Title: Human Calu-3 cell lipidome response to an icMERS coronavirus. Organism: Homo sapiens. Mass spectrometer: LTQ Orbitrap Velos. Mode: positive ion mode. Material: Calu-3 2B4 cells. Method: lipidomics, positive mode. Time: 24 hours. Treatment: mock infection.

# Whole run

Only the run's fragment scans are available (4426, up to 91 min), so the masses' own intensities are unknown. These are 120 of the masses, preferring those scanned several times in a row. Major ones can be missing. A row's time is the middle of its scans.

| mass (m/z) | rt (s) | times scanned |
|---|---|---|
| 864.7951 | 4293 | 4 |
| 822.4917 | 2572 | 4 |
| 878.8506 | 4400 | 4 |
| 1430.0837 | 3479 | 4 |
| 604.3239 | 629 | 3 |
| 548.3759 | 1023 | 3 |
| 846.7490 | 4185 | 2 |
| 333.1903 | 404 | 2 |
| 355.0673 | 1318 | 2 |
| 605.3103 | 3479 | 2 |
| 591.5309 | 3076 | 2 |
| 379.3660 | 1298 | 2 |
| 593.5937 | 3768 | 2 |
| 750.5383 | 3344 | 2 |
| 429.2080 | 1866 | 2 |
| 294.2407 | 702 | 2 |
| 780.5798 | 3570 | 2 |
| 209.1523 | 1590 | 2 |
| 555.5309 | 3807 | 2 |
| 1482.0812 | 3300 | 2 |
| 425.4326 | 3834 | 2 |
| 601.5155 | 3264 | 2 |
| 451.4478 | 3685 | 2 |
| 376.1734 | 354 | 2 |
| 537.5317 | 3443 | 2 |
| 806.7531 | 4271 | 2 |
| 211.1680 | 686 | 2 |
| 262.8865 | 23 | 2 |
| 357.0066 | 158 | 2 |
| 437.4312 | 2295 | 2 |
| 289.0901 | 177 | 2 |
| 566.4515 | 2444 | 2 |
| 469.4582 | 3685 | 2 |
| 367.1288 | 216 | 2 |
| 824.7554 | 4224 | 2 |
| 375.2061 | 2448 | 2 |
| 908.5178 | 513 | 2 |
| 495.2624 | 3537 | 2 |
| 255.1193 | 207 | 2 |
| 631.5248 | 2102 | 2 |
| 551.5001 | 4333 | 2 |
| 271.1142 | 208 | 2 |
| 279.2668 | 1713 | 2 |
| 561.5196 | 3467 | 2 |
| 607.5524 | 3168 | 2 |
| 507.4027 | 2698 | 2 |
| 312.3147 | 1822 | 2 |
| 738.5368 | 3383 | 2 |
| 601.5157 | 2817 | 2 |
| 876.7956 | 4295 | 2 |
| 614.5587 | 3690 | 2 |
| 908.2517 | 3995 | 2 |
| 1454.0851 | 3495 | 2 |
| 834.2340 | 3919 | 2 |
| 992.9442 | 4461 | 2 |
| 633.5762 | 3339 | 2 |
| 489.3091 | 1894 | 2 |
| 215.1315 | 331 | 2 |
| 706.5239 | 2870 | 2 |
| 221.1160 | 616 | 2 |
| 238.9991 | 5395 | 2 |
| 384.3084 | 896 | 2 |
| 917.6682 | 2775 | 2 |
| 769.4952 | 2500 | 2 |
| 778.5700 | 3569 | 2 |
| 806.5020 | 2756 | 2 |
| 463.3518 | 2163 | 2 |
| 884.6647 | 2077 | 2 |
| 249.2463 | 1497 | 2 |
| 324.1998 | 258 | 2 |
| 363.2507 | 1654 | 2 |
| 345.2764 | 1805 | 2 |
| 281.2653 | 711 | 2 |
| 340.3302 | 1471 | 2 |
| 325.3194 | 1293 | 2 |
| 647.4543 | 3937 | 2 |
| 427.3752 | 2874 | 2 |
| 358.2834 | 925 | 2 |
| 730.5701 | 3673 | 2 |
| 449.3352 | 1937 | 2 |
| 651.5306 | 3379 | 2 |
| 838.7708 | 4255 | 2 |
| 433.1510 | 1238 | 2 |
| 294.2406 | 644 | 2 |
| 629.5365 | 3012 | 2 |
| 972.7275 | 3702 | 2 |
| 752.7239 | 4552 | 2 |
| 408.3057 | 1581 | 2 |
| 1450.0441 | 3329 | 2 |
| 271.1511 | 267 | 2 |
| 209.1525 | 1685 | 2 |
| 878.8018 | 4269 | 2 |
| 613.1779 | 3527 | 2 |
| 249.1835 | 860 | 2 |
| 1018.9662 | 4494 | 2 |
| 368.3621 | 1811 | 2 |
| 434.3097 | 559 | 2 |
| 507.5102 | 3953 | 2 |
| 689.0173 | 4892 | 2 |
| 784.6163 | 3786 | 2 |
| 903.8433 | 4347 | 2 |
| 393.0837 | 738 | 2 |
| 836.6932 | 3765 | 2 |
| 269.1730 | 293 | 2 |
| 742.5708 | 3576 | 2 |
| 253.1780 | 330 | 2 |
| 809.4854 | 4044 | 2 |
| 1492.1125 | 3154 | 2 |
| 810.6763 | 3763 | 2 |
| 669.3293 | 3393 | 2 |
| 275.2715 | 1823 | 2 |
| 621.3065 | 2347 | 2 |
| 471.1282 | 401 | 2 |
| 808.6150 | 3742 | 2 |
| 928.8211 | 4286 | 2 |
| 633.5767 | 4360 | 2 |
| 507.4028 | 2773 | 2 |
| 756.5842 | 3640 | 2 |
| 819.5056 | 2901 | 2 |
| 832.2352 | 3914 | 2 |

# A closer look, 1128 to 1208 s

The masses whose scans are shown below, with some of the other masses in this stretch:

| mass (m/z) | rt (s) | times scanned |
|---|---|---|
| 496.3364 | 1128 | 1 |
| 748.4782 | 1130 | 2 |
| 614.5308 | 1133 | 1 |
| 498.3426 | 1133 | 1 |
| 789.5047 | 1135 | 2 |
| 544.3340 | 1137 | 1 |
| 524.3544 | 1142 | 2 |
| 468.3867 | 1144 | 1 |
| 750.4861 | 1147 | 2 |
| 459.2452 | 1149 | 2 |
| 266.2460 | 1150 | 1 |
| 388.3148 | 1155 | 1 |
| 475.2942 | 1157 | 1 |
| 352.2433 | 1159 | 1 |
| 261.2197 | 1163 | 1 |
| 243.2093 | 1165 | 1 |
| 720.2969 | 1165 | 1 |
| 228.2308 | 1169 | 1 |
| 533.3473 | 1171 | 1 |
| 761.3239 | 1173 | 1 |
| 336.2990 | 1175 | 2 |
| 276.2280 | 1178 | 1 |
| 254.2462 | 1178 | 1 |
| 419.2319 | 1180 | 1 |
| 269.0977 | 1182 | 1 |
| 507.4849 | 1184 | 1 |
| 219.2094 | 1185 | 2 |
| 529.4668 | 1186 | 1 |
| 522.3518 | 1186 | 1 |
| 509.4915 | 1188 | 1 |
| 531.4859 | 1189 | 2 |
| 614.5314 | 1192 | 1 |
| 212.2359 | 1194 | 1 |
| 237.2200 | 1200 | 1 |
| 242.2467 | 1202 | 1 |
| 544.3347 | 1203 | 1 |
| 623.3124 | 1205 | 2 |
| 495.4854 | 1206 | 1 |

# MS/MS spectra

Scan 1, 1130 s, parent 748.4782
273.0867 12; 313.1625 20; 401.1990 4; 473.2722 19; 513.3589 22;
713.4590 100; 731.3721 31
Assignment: Ion formula probably C38H70NO13+. A better scan would help confirm this. Some main peaks are unassigned, so the spectrum may be mixed.

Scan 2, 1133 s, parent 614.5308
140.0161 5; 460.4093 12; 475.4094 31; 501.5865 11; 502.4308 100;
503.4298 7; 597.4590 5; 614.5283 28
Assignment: Likely inorganic or metal-containing ion. A better scan would help confirm this.

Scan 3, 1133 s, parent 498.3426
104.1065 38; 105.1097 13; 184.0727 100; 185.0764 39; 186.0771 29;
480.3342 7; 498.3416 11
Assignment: Ion formula probably C24H51NO7P+. What was isolated is the M+2 isotope of that ion.

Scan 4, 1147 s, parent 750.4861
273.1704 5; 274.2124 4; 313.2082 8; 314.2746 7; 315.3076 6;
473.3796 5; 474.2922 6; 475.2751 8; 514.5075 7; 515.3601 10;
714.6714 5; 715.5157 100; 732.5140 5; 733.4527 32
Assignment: Ion formula probably C38H70NO13+. What was isolated is the M+2 isotope of that ion.

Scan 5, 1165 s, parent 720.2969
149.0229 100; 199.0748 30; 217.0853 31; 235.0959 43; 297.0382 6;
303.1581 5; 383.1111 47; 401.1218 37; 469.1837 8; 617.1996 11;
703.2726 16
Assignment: Ion formula probably C39H46NO12+.
Annotated peaks:
149.0229: C8H5O3+
199.0748: C13H11O2+
217.0853: C13H13O3+
235.0959: C13H15O4+
297.0382: C16H9O6+
303.1581: C18H23O4+
383.1111: C21H19O7+
401.1218: C21H21O8+
469.1837: C26H29O8+
617.1996: C34H33O11+
703.2726: C39H43O12+ loss of NH3

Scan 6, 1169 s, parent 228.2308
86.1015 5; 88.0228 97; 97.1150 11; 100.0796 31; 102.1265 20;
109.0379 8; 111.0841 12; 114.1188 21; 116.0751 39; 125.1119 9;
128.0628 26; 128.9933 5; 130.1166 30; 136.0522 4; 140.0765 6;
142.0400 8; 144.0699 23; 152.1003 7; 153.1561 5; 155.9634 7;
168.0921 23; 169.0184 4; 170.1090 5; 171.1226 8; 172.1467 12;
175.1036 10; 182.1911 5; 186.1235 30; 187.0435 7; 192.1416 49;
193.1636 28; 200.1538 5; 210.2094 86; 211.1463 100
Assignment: Ion formula probably C14H30NO+. Some main peaks are unassigned, so the spectrum may be mixed.

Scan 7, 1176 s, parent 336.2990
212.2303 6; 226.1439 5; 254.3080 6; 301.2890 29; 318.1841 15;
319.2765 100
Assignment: Ion formula probably C20H38N3O+. A better scan would help confirm this.

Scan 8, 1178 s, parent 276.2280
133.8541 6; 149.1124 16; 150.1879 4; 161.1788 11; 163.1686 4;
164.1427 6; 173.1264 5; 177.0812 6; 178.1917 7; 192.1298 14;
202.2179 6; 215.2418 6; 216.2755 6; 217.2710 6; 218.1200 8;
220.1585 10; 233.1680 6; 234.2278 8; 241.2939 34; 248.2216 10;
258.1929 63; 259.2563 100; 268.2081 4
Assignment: Ion formula C16H31NNaO+; adduct and structure open. Another ion of the same compound would help confirm this.

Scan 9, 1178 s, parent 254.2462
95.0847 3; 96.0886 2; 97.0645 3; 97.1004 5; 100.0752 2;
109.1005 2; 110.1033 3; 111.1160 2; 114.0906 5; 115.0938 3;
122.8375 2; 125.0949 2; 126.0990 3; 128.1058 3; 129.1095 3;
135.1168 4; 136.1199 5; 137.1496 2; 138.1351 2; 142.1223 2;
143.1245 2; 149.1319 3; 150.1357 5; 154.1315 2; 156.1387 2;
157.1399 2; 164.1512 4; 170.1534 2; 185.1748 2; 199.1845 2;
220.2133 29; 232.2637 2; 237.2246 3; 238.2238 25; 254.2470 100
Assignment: Ion formula C16H32NO+; adduct and structure open. A better scan would help confirm this.

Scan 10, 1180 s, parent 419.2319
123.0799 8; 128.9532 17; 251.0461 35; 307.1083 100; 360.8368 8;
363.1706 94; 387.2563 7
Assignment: Ion C24H36O4P+, likely [M+H]+ of C24H35O4P; structure open. Likely class: Organic phosphoric acids and derivatives.
Annotated peaks:
123.0799: C8H11O+
251.0461: C12H12O4P+
307.1083: C16H20O4P+
363.1706: C20H28O4P+ loss of C4H8
Ranked candidates for C24H35O4P [M+H]+:
CC(C)(C)c1ccc(OP(=O)(O)Oc2ccccc2C(C)(C)C)c(C(C)(C)C)c1: 8%
CCCCOP(=O)(Oc1ccc(C(C)(C)C)cc1)Oc1ccc(C(C)(C)C)cc1 (in silico): 3%
CC(C)(C)c1cc(C(C)(C)C)c(OP(=O)(O)Oc2ccccc2)c(C(C)(C)C)c1 (in silico): 3%
something else: 86%

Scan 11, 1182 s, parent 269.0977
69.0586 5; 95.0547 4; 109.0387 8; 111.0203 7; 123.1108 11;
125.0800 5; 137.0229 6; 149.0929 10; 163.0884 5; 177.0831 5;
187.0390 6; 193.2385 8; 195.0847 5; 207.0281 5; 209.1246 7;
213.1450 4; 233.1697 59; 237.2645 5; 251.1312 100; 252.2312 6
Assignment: Ion formula probably C17H17OS+. A better scan would help confirm this. Some main peaks are unassigned, so the spectrum may be mixed.

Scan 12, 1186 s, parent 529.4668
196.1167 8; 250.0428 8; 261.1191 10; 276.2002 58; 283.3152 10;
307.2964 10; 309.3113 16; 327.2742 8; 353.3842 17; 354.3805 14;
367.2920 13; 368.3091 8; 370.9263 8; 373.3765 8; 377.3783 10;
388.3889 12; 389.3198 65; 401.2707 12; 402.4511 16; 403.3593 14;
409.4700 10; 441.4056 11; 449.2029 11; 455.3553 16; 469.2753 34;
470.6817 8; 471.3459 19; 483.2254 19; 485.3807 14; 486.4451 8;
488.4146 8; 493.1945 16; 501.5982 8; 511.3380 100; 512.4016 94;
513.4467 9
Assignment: Ion formula probably C32H62N2NaO2+. Another ion of the same compound would help confirm this. Some main peaks are unassigned, so the spectrum may be mixed.

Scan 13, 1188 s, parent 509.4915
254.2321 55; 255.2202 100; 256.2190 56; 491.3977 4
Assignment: Ion formula probably C32H63N2O2+. What was isolated is the M+2 isotope of that ion.

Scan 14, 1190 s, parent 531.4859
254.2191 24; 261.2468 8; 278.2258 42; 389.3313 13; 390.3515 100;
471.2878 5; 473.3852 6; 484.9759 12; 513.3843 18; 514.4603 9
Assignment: Ion formula probably C34H63N2O2+. A better scan would help confirm this.

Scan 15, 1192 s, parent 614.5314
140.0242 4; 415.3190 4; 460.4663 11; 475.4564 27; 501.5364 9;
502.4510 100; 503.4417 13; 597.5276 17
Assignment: Likely inorganic or metal-containing ion. A better scan would help confirm this.

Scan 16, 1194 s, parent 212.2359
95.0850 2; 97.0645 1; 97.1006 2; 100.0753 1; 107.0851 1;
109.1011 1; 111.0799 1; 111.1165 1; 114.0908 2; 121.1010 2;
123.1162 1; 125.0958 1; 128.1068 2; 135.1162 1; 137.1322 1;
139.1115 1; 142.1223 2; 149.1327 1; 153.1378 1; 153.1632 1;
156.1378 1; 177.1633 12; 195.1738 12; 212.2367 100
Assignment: Low-mass fragments fit 111.1165 C8H15+, 97.1006 C7H13+.

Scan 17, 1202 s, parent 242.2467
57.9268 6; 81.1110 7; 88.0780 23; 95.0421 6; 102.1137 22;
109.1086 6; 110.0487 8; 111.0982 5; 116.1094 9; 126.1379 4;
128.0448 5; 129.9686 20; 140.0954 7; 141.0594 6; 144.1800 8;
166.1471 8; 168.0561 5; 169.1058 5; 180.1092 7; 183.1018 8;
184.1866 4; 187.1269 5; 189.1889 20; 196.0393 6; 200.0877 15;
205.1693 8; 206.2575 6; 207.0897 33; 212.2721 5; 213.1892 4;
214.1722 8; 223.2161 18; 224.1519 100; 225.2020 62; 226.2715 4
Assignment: Ion formula probably C15H32NO+. A better scan would help confirm this. Some main peaks are unassigned, so the spectrum may be mixed.

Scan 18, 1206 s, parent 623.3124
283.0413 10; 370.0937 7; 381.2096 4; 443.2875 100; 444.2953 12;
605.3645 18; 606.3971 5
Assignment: Tentatively the lipid LPI 18:0 (C27H53O12P, [M+Na]+). A better scan would help confirm this.
Annotated peaks:
381.2096: C17H33O9+
443.2875: C22H45NaO5P+

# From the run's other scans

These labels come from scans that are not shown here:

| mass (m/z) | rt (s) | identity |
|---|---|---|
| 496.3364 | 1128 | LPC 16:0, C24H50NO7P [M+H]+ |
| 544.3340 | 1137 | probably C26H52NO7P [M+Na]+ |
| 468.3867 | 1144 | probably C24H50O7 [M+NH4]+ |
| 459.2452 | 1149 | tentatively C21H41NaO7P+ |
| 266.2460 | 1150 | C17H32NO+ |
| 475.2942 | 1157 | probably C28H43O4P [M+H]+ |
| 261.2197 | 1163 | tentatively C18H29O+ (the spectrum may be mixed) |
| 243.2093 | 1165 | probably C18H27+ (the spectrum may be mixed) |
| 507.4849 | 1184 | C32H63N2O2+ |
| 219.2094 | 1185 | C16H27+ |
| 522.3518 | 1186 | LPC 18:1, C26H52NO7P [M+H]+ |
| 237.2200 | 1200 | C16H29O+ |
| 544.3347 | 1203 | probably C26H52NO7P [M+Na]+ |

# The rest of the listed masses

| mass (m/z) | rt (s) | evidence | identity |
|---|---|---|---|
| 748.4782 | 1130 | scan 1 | tentatively C38H70NO13+ (the spectrum may be mixed) |
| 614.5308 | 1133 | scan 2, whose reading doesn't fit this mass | no label |
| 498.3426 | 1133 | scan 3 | perhaps an isotope peak of C24H51NO7P+ |
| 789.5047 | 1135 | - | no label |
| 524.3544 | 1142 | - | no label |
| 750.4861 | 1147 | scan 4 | perhaps an isotope peak of C38H70NO13+ |
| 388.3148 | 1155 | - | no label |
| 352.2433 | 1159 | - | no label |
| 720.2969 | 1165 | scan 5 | tentatively C39H46NO12+ |
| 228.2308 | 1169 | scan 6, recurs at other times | tentatively C14H30NO+ (the spectrum may be mixed) (perhaps background, or a peak's tail) |
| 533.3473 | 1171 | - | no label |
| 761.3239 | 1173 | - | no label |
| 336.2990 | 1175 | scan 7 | tentatively C20H38N3O+ |
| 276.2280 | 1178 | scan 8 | probably C16H31NNaO+ |
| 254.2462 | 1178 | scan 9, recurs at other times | probably C16H32NO+ (perhaps background, or a peak's tail) |
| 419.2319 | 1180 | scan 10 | probably C24H35O4P [M+H]+ |
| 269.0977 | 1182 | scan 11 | tentatively C17H17OS+ (the spectrum may be mixed) |
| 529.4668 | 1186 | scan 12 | tentatively C32H62N2NaO2+ (the spectrum may be mixed) |
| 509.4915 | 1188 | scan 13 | perhaps an isotope peak of C32H63N2O2+ |
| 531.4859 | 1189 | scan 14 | tentatively C34H63N2O2+ |
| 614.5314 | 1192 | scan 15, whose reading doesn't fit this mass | no label |
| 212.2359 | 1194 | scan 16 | no label |
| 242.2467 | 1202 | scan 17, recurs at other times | tentatively C15H32NO+ (the spectrum may be mixed) (perhaps background, or a peak's tail) |
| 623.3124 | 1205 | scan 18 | tentatively LPI 18:0, C27H53O12P [M+Na]+ |
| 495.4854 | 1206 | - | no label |